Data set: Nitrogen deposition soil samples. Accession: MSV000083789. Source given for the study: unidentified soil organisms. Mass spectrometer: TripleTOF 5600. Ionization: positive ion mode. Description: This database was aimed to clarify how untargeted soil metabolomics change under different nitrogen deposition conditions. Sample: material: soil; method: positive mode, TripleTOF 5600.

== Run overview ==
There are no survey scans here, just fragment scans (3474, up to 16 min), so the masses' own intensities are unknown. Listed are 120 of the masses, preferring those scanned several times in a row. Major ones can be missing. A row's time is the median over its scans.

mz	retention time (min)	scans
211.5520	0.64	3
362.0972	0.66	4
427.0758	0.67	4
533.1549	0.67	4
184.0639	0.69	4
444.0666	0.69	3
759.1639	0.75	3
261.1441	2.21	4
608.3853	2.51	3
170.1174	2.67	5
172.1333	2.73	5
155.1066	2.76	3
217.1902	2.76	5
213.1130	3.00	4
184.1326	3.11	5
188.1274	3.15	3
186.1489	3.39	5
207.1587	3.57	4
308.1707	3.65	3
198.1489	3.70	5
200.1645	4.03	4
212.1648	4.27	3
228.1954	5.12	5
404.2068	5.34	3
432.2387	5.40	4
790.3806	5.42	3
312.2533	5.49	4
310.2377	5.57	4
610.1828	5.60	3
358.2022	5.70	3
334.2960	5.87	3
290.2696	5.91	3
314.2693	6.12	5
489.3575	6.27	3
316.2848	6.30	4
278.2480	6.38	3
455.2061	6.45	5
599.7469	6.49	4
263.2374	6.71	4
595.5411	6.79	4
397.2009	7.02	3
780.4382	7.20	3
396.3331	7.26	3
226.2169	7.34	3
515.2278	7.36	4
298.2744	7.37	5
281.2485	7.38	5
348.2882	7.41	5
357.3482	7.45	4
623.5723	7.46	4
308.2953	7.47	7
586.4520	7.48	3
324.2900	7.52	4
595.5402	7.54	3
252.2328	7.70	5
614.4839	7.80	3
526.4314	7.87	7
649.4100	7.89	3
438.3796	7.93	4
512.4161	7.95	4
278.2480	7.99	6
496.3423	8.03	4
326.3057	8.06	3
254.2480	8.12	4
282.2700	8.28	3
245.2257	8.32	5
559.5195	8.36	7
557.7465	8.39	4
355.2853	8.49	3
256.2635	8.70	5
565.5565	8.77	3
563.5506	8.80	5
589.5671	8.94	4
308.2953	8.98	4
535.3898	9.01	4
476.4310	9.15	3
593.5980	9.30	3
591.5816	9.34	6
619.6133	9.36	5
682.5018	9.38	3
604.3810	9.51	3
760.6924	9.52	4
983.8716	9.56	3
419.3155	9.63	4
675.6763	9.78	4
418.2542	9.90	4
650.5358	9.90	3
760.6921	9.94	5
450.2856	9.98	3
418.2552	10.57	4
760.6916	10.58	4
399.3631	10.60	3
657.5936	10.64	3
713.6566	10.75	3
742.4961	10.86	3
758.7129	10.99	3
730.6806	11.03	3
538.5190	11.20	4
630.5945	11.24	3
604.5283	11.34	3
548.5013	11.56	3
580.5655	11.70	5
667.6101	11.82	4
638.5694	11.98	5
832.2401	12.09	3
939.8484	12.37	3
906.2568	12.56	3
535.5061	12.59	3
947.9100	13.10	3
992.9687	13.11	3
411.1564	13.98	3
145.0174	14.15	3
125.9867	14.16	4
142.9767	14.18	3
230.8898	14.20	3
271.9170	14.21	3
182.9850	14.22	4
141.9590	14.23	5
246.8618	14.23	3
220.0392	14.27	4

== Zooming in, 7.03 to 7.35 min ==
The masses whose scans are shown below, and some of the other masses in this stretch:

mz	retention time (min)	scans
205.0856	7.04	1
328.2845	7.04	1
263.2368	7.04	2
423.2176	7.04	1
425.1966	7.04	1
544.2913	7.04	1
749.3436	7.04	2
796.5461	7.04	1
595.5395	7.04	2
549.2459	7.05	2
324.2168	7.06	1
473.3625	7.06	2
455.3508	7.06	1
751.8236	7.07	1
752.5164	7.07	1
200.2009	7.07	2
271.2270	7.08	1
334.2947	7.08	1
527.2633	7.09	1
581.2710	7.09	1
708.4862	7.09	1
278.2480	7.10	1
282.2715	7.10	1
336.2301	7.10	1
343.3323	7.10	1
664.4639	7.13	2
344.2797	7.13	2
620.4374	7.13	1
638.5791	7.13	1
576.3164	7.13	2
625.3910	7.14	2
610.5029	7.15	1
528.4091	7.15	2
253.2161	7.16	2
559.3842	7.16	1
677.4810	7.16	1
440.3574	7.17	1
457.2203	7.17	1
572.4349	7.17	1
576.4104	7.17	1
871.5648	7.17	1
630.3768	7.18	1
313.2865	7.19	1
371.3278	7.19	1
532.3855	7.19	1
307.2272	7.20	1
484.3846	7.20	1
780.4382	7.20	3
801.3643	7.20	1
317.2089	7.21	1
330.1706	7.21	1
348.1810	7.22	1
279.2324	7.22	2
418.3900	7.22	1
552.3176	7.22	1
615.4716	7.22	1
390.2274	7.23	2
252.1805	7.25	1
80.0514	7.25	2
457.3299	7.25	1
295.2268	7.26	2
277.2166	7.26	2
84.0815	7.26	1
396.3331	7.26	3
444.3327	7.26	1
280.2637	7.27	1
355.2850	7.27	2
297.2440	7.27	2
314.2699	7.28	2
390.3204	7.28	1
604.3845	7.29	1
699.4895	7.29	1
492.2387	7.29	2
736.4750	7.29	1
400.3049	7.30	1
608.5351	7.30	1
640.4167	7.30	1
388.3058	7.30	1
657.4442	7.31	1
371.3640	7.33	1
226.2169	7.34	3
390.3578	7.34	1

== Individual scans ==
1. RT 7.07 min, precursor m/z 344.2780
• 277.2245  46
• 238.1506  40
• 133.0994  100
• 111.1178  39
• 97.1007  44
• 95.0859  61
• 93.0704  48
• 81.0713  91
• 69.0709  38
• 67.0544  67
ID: Best ion formula, uncertain: C19H38NO4+.
Peak formulas, by exact mass:
  m/z 111.1178 C8H15+
  m/z 97.1007 C7H13+
  m/z 95.0859 C7H11+
  m/z 93.0704 C7H9+
  m/z 69.0709 C5H9+
  m/z 67.0544 C5H7+

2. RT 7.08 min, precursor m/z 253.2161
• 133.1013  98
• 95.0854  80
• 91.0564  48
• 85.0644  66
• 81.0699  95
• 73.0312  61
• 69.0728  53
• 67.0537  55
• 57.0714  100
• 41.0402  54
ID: Ion formula C16H29O2+; adduct and structure open.

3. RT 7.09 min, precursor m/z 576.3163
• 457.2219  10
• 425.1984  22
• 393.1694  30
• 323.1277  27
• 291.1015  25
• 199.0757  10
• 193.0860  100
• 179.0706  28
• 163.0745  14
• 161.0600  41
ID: Ion C31H46NO9+, likely [M+NH4]+ of C31H42O9; structure open.
Structure candidates for C31H42O9 [M+NH4]+, most likely first:
  COc1cc(C(OC)C(COC(=O)CC(C)C)Oc2ccc(C=CCOC(=O)CC(C)C)cc2OC)ccc1O (0.13)
  none of these (0.87)
Peak formulas, by exact mass:
  m/z 457.2219 C26H33O7+ (C5H13NO2 lost)
  m/z 291.1015 C19H15O3+
  m/z 199.0757 C13H11O2+
  m/z 193.0860 C11H13O3+
  m/z 179.0706 C10H11O3+
  m/z 163.0745 C10H11O2+
  m/z 161.0600 C10H9O2+

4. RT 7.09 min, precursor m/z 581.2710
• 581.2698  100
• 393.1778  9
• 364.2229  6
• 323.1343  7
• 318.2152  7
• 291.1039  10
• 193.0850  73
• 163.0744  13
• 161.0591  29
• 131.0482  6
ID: Comes out with scan 3, and the two masses fit one molecule, C31H42O9, as [M+NH4]+ there and [M+Na]+ here. Tentatively COc1cc(C(OC)C(COC(=O)CC(C)C)Oc2ccc(C=CCOC(=O)CC(C)C)cc2OC)ccc1O (C31H42O9, [M+Na]+).
Structure candidates for C31H42O9 [M+Na]+, most likely first:
  COc1cc(C(OC)C(COC(=O)CC(C)C)Oc2ccc(C=CCOC(=O)CC(C)C)cc2OC)ccc1O (0.50)
  none of these (0.50)
Peak formulas, by exact mass:
  m/z 581.2698 C31H42NaO9+ precursor
  m/z 323.1343 C13H23O9+
  m/z 163.0744 C10H11O2+
  m/z 161.0591 C10H9O2+
  m/z 131.0482 C9H7O+

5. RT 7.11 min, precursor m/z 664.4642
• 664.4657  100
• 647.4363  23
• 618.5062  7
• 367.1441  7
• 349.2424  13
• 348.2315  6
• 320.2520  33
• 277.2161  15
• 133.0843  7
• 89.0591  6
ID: Best ion formula, uncertain: C34H66NO11+.
Peak formulas, by exact mass:
  m/z 664.4657 C34H66NO11+ precursor
  m/z 647.4363 C34H63O11+ (NH3 lost)
  m/z 349.2424 C24H31NO+•
  m/z 348.2315 C24H30NO+
  m/z 320.2520 C24H32+•
  m/z 277.2161 C18H29O2+
  m/z 89.0591 C4H9O2+

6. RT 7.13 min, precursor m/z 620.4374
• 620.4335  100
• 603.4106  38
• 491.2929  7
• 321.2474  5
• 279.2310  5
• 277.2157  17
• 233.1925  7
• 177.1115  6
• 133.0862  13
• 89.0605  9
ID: Tentatively Igepal CA, CC(C)(C)CC(C)(C)c1ccc(OCCOCCOCCOCCOCCOCCOCCOCCOCCO)cc1 (C32H58O10, [M+NH4]+). Likely class: Benzene and substituted derivatives.
Structure candidates for C32H58O10 [M+NH4]+, most likely first:
  Igepal CA, CC(C)(C)CC(C)(C)c1ccc(OCCOCCOCCOCCOCCOCCOCCOCCOCCO)cc1 (0.64)
  CCCCCCCCc1ccc(OCCOCCOCCOCCOCCOCCOCCOCCOCCO)cc1 (0.06)
  none of these (0.30)
Peak formulas, by exact mass:
  m/z 620.4335 C32H62NO10+ precursor
  m/z 603.4106 C32H59O10+ (NH3 lost)
  m/z 321.2474 C23H31N+•
  m/z 279.2310 C18H31O2+
  m/z 277.2157 C18H29O2+
  m/z 177.1115 C8H17O4+
  m/z 133.0862 C6H13O3+
  m/z 89.0605 C4H9O2+

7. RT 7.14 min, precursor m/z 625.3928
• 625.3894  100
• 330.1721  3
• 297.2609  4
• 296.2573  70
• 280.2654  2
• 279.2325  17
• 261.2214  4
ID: Comes out with scan 6, and the two masses fit one molecule, C32H58O10, as [M+NH4]+ there and [M+Na]+ here. The ion is then C32H58NaO10+.

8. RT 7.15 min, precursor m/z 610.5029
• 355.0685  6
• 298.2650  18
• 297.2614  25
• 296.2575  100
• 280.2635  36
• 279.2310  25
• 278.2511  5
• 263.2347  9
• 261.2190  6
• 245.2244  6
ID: Best ion formula, uncertain: C36H68NO6+.
Peak formulas, by exact mass:
  m/z 296.2575 C18H34NO2+
  m/z 280.2635 C18H34NO+
  m/z 279.2310 C18H31O2+
  m/z 245.2244 C18H29+

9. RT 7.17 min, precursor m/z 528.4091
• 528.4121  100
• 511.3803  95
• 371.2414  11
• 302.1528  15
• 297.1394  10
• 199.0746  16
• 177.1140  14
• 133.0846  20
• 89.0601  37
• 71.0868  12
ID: Ion C26H58NO9+, likely [M+NH4]+ of C26H54O9; structure open. This scan alone may not settle the call.
Structure candidates for C26H54O9 [M+NH4]+, most likely first:
  CCCCCCCCCCOCCOCCOCCOCCOCCOCCOCCOCCO (0.47)
  none of these (0.53)
Peak formulas, by exact mass:
  m/z 528.4121 C26H58NO9+ precursor
  m/z 511.3803 C26H55O9+ (NH3 lost)
  m/z 177.1140 C11H15NO+•
  m/z 89.0601 C4H9O2+
  m/z 71.0868 C5H11+

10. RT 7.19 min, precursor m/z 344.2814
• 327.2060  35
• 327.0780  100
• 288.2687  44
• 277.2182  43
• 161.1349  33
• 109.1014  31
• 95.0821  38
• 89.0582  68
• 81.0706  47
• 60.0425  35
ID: Best ion formula, uncertain: C19H38NO4+. Much of the strong signal is not assigned to this ion.

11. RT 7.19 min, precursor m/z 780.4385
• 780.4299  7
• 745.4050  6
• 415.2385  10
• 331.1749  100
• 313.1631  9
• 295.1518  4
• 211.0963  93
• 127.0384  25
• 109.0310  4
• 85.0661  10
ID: Ion C37H66NO16+, likely [M+NH4]+ of C37H62O16; structure open.
Structure candidates for C37H62O16 [M+NH4]+, most likely first:
  CC(C)CC(=O)OC1C(CO)OC(OC2(CO)OC(CO)C(OC(=O)CC(C)C)C2OC(=O)CC(C)C)C(OC(=O)CC(C)C)C1OC(=O)CC(C)C (0.28)
  CC(C)CC(=O)OCC1OC(COC(=O)CC(C)C)(OC2OC(CO)C(OC(=O)CC(C)C)C(OC(=O)CC(C)C)C2OC(=O)CC(C)C)C(O)C1O (0.09)
  CC(C)CC(=O)OCC1OC(CO)(OC2OC(CO)C(OC(=O)CC(C)C)C(O)C2OC(=O)CC(C)C)C(OC(=O)CC(C)C)C1OC(=O)CC(C)C (0.05)
  CC(C)CC(=O)OCC1OC(OC2(CO)OC(COC(=O)CC(C)C)C(OC(=O)CC(C)C)C2OC(=O)CC(C)C)C(OC(=O)CC(C)C)C(O)C1O (0.04)
  none of these (0.54)
Peak formulas, by exact mass:
  m/z 780.4299 C37H66NO16+ precursor
  m/z 745.4050 C37H61O15+ (H2O + NH3 lost)
  m/z 331.1749 C16H27O7+
  m/z 313.1631 C16H25O6+
  m/z 211.0963 C11H15O4+
  m/z 127.0384 C6H7O3+

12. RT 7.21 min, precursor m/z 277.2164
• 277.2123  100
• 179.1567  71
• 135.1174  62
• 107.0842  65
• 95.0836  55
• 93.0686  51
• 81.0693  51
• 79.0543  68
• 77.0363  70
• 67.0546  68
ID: Fragments with one fitting formula: 135.1174 C10H15+, 79.0543 C6H7+, 67.0546 C5H7+. No confident formula. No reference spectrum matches.

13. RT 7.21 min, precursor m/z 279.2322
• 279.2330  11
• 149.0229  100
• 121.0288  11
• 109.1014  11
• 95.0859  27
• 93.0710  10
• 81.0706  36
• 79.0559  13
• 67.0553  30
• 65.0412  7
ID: Ion formula C18H31O2+; adduct and structure open.

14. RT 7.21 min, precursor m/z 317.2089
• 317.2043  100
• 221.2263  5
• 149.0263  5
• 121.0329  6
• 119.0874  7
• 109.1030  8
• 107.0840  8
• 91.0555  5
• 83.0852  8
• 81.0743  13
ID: Fragments with one fitting formula: 91.0555 C7H7+, 83.0852 C6H11+. Often a marker: 91.0555 (benzyl or tropylium); isomers are possible. No confident formula. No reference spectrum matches.

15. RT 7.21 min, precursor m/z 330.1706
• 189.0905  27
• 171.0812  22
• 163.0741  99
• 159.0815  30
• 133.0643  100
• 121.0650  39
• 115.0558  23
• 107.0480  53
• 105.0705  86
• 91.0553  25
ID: Formula C19H20O4, ion [M+NH4]+. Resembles 2,2`-{Methylenebis[(4,1-phenylene)oxymethylene]}bis(oxirane) (c1cc(OCC2CO2)ccc1Cc1ccc(OCC2CO2)cc1) but not peak for peak; possibly an isomer.
Peak formulas, by exact mass:
  m/z 189.0905 C12H13O2+ (C7H11NO2 lost)
  m/z 171.0812 C12H11O+ (C7H13NO3 lost)
  m/z 163.0741 C10H11O2+ (C9H13NO2 lost)
  m/z 159.0815 C11H11O+ (C8H13NO3 lost)
  m/z 133.0643 C9H9O+ (C10H15NO3 lost)
  m/z 121.0650 C8H9O+
  m/z 107.0480 C7H7O+
  m/z 91.0553 C7H7+

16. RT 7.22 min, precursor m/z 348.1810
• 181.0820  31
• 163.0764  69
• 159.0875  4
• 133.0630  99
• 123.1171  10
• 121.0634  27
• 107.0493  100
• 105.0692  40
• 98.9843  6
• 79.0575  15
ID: Tentatively OCC(O)COc1ccc(Cc2ccc(OCC3CO3)cc2)cc1 (C19H22O5, [M+NH4]+). This scan alone may not settle the call.
Structure candidates for C19H22O5 [M+NH4]+, most likely first:
  OCC(O)COc1ccc(Cc2ccc(OCC3CO3)cc2)cc1 (0.55)
  none of these (0.45)
Peak formulas, by exact mass:
  m/z 163.0764 C10H11O2+ (C9H15NO3 lost)
  m/z 123.1171 C9H15+
  m/z 107.0493 C7H7O+
  m/z 105.0692 C8H9+

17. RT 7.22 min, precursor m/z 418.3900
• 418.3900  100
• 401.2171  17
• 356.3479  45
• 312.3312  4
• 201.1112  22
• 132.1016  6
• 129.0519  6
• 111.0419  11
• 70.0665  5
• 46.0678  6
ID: No confident formula. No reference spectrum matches.

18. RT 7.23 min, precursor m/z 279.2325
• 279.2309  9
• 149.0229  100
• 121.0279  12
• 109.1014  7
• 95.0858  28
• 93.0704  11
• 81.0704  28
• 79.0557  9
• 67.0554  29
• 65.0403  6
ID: Ion formula C18H31O2+; adduct and structure open.

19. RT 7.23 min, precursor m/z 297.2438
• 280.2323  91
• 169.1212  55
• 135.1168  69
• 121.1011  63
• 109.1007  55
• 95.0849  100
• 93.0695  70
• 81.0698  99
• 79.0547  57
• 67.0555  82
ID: Ion formula C18H33O3+; adduct and structure open.
Peak formulas, by exact mass:
  m/z 169.1212 C10H17O2+ (C8H16O lost)
  m/z 135.1168 C10H15+ (C8H18O3 lost)
  m/z 121.1011 C9H13+ (C9H20O3 lost)
  m/z 109.1007 C8H13+ (C10H20O3 lost)
  m/z 95.0849 C7H11+
  m/z 93.0695 C7H9+
  m/z 81.0698 C6H9+
  m/z 79.0547 C6H7+
  m/z 67.0555 C5H7+

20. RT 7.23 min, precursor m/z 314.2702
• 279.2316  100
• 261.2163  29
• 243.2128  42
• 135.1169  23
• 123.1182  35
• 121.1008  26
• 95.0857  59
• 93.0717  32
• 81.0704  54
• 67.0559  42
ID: Ion formula C18H36NO3+; adduct and structure open. This scan alone may not settle the call.
Peak formulas, by exact mass:
  m/z 279.2316 C18H31O2+ (H2O + NH3 lost)
  m/z 135.1169 C10H15+
  m/z 121.1008 C9H13+
  m/z 95.0857 C7H11+
  m/z 81.0704 C6H9+

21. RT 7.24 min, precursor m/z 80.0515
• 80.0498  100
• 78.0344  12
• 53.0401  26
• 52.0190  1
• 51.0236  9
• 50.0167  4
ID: Ion formula C5H6N+; adduct and structure open.

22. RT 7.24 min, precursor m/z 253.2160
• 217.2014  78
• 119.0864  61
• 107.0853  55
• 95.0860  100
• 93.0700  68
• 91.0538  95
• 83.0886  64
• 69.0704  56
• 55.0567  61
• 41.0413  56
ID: Ion formula C16H29O2+; adduct and structure open. Much of the strong signal is not assigned to this ion.

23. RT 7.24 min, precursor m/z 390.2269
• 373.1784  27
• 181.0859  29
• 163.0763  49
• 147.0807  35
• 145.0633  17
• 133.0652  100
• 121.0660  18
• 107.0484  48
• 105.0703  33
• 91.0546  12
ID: Ion formula C22H32NO5+; adduct and structure open.
Peak formulas, by exact mass:
  m/z 181.0859 C10H13O3+
  m/z 163.0763 C10H11O2+
  m/z 147.0807 C10H11O+
  m/z 133.0652 C9H9O+
  m/z 121.0660 C8H9O+
  m/z 107.0484 C7H7O+
  m/z 105.0703 C8H9+
  m/z 91.0546 C7H7+

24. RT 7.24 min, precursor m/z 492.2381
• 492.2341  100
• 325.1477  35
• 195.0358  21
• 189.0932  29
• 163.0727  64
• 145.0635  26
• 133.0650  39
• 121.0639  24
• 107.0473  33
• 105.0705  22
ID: Ion formula C29H34NO6+; adduct and structure open. This scan alone may not settle the call.

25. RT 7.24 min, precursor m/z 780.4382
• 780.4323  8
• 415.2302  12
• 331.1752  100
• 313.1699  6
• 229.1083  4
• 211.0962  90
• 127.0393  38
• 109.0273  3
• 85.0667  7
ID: Ion C37H66NO16+, likely [M+NH4]+ of C37H62O16; structure open. Likely class: Saccharolipids.
Structure candidates for C37H62O16 [M+NH4]+, most likely first:
  CC(C)CC(=O)OC1C(CO)OC(OC2(CO)OC(CO)C(OC(=O)CC(C)C)C2OC(=O)CC(C)C)C(OC(=O)CC(C)C)C1OC(=O)CC(C)C (0.28)
  CC(C)CC(=O)OCC1OC(COC(=O)CC(C)C)(OC2OC(CO)C(OC(=O)CC(C)C)C(OC(=O)CC(C)C)C2OC(=O)CC(C)C)C(O)C1O (0.09)
  CC(C)CC(=O)OCC1OC(CO)(OC2OC(CO)C(OC(=O)CC(C)C)C(O)C2OC(=O)CC(C)C)C(OC(=O)CC(C)C)C1OC(=O)CC(C)C (0.05)
  CC(C)CC(=O)OCC1OC(OC2(CO)OC(COC(=O)CC(C)C)C(OC(=O)CC(C)C)C2OC(=O)CC(C)C)C(OC(=O)CC(C)C)C(O)C1O (0.04)
  none of these (0.54)
Peak formulas, by exact mass:
  m/z 780.4323 C37H66NO16+ precursor
  m/z 331.1752 C16H27O7+
  m/z 229.1083 C11H17O5+
  m/z 211.0962 C11H15O4+
  m/z 127.0393 C6H7O3+

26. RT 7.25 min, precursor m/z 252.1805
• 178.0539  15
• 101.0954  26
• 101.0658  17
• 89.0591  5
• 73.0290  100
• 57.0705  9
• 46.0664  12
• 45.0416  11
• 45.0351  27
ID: Tentatively 2-[2-(2-butoxyethoxy)ethoxy]ethyl formate, CCCCOCCOCCOCCOC=O (C11H22O5, [M+NH4]+). This scan alone may not settle the call.
Structure candidates for C11H22O5 [M+NH4]+, most likely first:
  2-[2-(2-butoxyethoxy)ethoxy]ethyl formate, CCCCOCCOCCOCCOC=O (0.66)
  none of these (0.34)
Peak formulas, by exact mass:
  m/z 101.0954 C6H13O+ (C5H13NO4 lost)
  m/z 89.0591 C4H9O2+ (C7H17NO3 lost)
  m/z 73.0290 C3H5O2+
  m/z 57.0705 C4H9+ (C7H17NO5 lost)

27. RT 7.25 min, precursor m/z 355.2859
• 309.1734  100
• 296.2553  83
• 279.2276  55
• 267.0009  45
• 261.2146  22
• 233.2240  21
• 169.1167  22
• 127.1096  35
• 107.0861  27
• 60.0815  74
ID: Best ion formula, uncertain: C21H39O4+. This scan alone may not settle the call. Much of the strong signal is not assigned to this ion.

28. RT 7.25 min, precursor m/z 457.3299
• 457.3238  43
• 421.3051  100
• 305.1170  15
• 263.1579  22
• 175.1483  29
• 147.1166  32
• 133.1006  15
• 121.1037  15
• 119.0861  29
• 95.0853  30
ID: Best ion formula, uncertain: C29H45O4+.

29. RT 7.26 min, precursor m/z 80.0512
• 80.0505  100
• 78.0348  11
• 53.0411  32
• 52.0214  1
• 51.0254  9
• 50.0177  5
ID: Ion formula C5H6N+; adduct and structure open.

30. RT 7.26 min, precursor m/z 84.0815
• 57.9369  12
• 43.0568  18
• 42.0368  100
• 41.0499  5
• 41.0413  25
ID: Best ion formula, uncertain: C5H10N+. May be an in-source fragment. Much of the strong signal is not assigned to this ion.

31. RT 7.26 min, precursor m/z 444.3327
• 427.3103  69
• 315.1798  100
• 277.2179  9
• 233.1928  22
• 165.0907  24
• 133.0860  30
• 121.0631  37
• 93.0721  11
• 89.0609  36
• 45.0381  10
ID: [M+NH4]+ of C24H42O6, probably CC(C)(C)CC(C)(C)c1ccc(OCCOCCOCCOCCOCCO)cc1. This scan alone may not settle the call.
Structure candidates for C24H42O6 [M+NH4]+, most likely first:
  CC(C)(C)CC(C)(C)c1ccc(OCCOCCOCCOCCOCCO)cc1 (0.72)
  none of these (0.28)
Peak formulas, by exact mass:
  m/z 315.1798 C16H27O6+ from *c1ccc(OCCOCCOCCOCCOCCO)cc1
  m/z 165.0907 C10H13O2+

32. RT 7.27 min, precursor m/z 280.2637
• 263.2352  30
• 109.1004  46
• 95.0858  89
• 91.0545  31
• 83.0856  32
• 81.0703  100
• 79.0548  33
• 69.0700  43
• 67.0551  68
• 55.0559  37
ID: Ion formula C18H34NO+; adduct and structure open.
Peak formulas, by exact mass:
  m/z 263.2352 C18H31O+ (NH3 lost)
  m/z 109.1004 C8H13+ (C10H21NO lost)
  m/z 95.0858 C7H11+ (C11H23NO lost)
  m/z 91.0545 C7H7+
  m/z 83.0856 C6H11+ (C12H23NO lost)
  m/z 81.0703 C6H9+ (C12H25NO lost)
  m/z 79.0548 C6H7+
  m/z 69.0700 C5H9+
  m/z 67.0551 C5H7+

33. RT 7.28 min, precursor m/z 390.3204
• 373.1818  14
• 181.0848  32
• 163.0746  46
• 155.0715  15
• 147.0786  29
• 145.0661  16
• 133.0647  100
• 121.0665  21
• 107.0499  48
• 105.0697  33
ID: Ranked ion formulas (unconfirmed): C21H44NO5+, score 0.57. The first would be C21H40O5 as [M+NH4]+. If C21H44NO5+: assigned ions: 181.0848 C10H13O3+, 163.0746 C10H11O2+, 155.0715 C8H11O3+, 145.0661 C10H9O+, 133.0647 C9H9O+, 107.0499 C7H7O+, 105.0697 C8H9+. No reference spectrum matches.

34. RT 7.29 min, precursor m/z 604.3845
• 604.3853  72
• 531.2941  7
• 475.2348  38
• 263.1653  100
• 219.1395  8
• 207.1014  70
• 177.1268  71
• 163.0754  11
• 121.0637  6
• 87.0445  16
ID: [M+NH4]+ of C34H50O8: Cc1cc(CCC(=O)OCCOCCOCCOC(=O)CCc2cc(C)c(O)c(C(C)(C)C)c2)cc(C(C)(C)C)c1O, or an isomer much like it.
Structure candidates for C34H50O8 [M+NH4]+, most likely first:
  Cc1cc(CCC(=O)OCCOCCOCCOC(=O)CCc2cc(C)c(O)c(C(C)(C)C)c2)cc(C(C)(C)C)c1O (0.40)
  Cc1cc(O)c(C(C)(C)C)cc1CCC(=O)OCCOCCOCCOC(=O)CCc1cc(C(C)(C)C)c(O)cc1C (0.05)
  none of these (0.55)
Peak formulas, by exact mass:
  m/z 604.3853 C34H54NO8+ precursor
  m/z 531.2941 C30H43O8+ (C4H11N lost)
  m/z 475.2348 C26H35O8+ (C8H19N lost)
  m/z 263.1653 C16H23O3+
  m/z 219.1395 C14H19O2+
  m/z 207.1014 C12H15O3+
  m/z 177.1268 C12H17O+
  m/z 163.0754 C10H11O2+
  m/z 121.0637 C8H9O+
  m/z 87.0445 C4H7O2+

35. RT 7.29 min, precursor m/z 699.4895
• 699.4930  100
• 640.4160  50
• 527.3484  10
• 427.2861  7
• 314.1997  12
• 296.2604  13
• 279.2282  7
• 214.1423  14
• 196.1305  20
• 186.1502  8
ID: Ion C36H67N4O9+, likely [M+NH4]+ of C36H63N3O9; structure open. This scan alone may not settle the call.
Peak formulas, by exact mass:
  m/z 699.4930 C36H67N4O9+ precursor
  m/z 640.4160 C33H58N3O9+ (C3H9N lost)
  m/z 527.3484 C28H49NO8+•
  m/z 314.1997 C19H26N2O2+•
  m/z 296.2604 C18H34NO2+
  m/z 279.2282 C13H31N2O4+
  m/z 196.1305 C6H18N3O4+
  m/z 186.1502 C10H20NO2+

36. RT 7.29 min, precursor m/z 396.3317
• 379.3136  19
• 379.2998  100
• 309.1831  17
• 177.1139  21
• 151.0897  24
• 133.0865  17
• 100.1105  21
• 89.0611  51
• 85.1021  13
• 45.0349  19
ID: Best ion formula, uncertain: C20H46NO6+. This scan alone may not settle the call.

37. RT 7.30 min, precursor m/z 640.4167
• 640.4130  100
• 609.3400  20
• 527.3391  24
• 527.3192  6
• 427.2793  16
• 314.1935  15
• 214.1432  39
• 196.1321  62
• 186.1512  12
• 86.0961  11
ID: Tentative: Enniatin B (C33H57N3O9, [M+H]+), CC(C)C1OC(=O)C(C(C)C)N(C)C(=O)C(C(C)C)OC(=O)C(C(C)C)N(C)C(=O)C(C(C)C)OC(=O)C(C(C)C)N(C)C1=O, or a close isomer.
Peak formulas, by exact mass:
  m/z 640.4130 C33H58N3O9+ precursor
  m/z 427.2793 C22H39N2O6+
  m/z 314.1935 C11H28N3O7+
  m/z 214.1432 C11H20NO3+
  m/z 196.1321 C11H18NO2+
  m/z 86.0961 C5H12N+

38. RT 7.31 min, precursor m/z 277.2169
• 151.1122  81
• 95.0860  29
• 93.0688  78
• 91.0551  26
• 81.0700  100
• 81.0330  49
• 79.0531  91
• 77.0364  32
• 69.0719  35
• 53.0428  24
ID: Ranked ion formulas (unconfirmed): C18H29O2+, score 0.77. If C18H29O2+: assigned product ions: 151.1122 C10H15O+, 95.0860 C7H11+, 93.0688 C7H9+, 91.0551 C7H7+, 81.0700 C6H9+, 81.0330 C5H5O+, 79.0531 C6H7+. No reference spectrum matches.

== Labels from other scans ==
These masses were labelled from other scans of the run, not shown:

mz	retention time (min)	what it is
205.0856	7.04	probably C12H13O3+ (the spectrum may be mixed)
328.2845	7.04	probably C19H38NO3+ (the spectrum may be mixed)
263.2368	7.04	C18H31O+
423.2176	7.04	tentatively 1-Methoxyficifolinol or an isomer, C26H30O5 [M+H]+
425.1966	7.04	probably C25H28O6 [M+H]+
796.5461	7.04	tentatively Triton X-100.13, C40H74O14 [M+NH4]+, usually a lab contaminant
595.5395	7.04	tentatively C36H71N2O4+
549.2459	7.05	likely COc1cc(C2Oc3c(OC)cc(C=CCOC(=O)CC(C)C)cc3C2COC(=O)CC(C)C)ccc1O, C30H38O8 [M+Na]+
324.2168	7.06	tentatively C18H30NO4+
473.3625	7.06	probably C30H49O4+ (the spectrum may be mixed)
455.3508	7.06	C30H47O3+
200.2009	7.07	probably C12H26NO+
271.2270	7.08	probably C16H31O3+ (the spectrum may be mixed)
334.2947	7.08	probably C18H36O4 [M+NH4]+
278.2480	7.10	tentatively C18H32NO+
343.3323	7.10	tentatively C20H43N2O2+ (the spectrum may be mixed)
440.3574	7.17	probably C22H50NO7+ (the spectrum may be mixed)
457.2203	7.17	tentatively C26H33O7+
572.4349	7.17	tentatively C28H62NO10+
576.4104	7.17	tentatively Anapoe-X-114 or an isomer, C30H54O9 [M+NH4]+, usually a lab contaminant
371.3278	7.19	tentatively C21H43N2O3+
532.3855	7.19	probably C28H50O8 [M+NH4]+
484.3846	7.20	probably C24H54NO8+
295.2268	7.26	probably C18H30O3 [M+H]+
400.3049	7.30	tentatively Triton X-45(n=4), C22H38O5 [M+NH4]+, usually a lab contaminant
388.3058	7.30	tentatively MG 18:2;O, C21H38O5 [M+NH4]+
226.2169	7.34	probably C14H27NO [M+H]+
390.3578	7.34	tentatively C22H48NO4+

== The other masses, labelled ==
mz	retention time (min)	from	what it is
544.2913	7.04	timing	probably [M+NH4]+ of the molecule that gives 549.2459 (C30H38O8)
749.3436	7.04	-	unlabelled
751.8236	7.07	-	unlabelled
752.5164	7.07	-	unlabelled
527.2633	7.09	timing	probably [M+H]+ of the molecule that gives 549.2459 (C30H38O8)
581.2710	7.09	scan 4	tentatively COc1cc(C(OC)C(COC(=O)CC(C)C)Oc2ccc(C=CCOC(=O)CC(C)C)cc2OC)ccc1O, C31H42O9 [M+Na]+
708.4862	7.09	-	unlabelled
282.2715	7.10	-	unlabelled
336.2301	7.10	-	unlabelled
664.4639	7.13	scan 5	tentatively C34H66NO11+
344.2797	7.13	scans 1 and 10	tentatively C19H38NO4+
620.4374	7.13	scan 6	tentatively Igepal CA, C32H58O10 [M+NH4]+, usually a lab contaminant
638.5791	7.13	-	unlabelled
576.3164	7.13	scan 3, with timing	probably [M+NH4]+ of the molecule that gives 581.2710 (C31H42O9)
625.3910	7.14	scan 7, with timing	probably [M+Na]+ of the molecule that gives 620.4374 (tentatively Igepal CA), usually a lab contaminant
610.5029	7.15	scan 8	tentatively C36H68NO6+
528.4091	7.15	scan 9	probably C26H54O9 [M+NH4]+
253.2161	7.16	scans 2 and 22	probably C16H29O2+
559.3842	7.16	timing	probably [M+H]+ of the molecule that gives 576.4104 (tentatively Anapoe-X-114 or an isomer), usually a lab contaminant
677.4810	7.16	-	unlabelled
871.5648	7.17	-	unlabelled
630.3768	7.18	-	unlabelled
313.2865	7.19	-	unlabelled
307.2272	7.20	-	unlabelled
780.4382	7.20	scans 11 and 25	probably C37H62O16 [M+NH4]+
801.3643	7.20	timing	probably [M+K]+ of the molecule that gives 780.4382 (C37H62O16)
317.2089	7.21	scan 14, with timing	probably [M+Na]+ of the molecule that gives 295.2268 (C18H30O3)
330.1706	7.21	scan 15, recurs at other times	tentatively 2,2`-{Methylenebis[(4,1-phenylene)oxymethylene]}bis(oxirane) or an isomer, C19H20O4 [M+NH4]+, usually a lab contaminant (perhaps background, or a peak's tail)
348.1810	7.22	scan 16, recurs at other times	tentatively OCC(O)COc1ccc(Cc2ccc(OCC3CO3)cc2)cc1, C19H22O5 [M+NH4]+ (perhaps background, or a peak's tail)
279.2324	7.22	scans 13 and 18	probably C18H31O2+
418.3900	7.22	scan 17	unlabelled
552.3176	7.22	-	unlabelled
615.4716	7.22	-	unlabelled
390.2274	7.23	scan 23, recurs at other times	C22H32NO5+ (perhaps background, or a peak's tail)
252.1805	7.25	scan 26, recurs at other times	tentatively 2-[2-(2-butoxyethoxy)ethoxy]ethyl formate, C11H22O5 [M+NH4]+, usually a lab contaminant (perhaps background, or a peak's tail)
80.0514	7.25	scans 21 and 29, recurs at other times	probably C5H6N+ (perhaps background, or a peak's tail)
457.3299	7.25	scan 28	tentatively C29H45O4+
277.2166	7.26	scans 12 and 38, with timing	probably [M+H-H2O]+ of the molecule that gives 295.2268 (C18H30O3)
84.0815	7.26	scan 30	tentatively C5H10N+ (the spectrum may be mixed)
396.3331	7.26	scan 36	tentatively C20H46NO6+
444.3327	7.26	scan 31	likely CC(C)(C)CC(C)(C)c1ccc(OCCOCCOCCOCCOCCO)cc1, C24H42O6 [M+NH4]+, usually a lab contaminant
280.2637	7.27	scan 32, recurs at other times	C18H34NO+ (perhaps background, or a peak's tail)
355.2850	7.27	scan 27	tentatively C21H39O4+ (the spectrum may be mixed)
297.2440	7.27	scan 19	C18H33O3+
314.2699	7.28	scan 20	probably C18H36NO3+
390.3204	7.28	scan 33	unlabelled
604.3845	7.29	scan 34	Cc1cc(CCC(=O)OCCOCCOCCOC(=O)CCc2cc(C)c(O)c(C(C)(C)C)c2)cc(C(C)(C)C)c1O or an isomer, C34H50O8 [M+NH4]+, usually a lab contaminant
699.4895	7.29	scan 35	probably C36H63N3O9 [M+NH4]+
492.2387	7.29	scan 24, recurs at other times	probably C29H34NO6+ (perhaps background, or a peak's tail)
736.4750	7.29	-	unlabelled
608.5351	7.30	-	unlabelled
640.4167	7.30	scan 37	tentatively Enniatin B or an isomer, C33H57N3O9 [M+H]+
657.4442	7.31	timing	probably [M+NH4]+ of the molecule that gives 640.4167 (tentatively Enniatin B or an isomer)
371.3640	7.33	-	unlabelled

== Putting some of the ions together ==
- At 7.05 min, 3 masses probably come from one molecule, likely COc1cc(C2Oc3c(OC)cc(C=CCOC(=O)CC(C)C)cc3C2COC(=O)CC(C)C)ccc1O (C30H38O8): 549.2459 [M+Na]+, 527.2633 [M+H]+ and 544.2913 [M+NH4]+.
- At 7.09 min, 2 masses probably come from one molecule, tentatively COc1cc(C(OC)C(COC(=O)CC(C)C)Oc2ccc(C=CCOC(=O)CC(C)C)cc2OC)ccc1O (C31H42O9): 581.2710 [M+Na]+ and 576.3164 [M+NH4]+.
- At 7.13 min, 2 masses probably come from one molecule, tentatively Igepal CA (C32H58O10), usually a lab contaminant: 620.4374 [M+NH4]+ and 625.3910 [M+Na]+.
- At 7.17 min, 2 masses probably come from one molecule, tentatively Anapoe-X-114 or an isomer (C30H54O9), usually a lab contaminant: 576.4104 [M+NH4]+ and 559.3842 [M+H]+.
- At 7.20 min, 2 masses probably come from one molecule, C37H62O16: 780.4382 [M+NH4]+ and 801.3643 [M+K]+.
- At 7.26 min, 3 masses probably come from one molecule, C18H30O3: 295.2268 [M+H]+, 317.2089 [M+Na]+ and 277.2166 [M+H-H2O]+.
- At 7.30 min, 2 masses probably come from one molecule, tentatively Enniatin B or an isomer (C33H57N3O9): 640.4167 [M+H]+ and 657.4442 [M+NH4]+.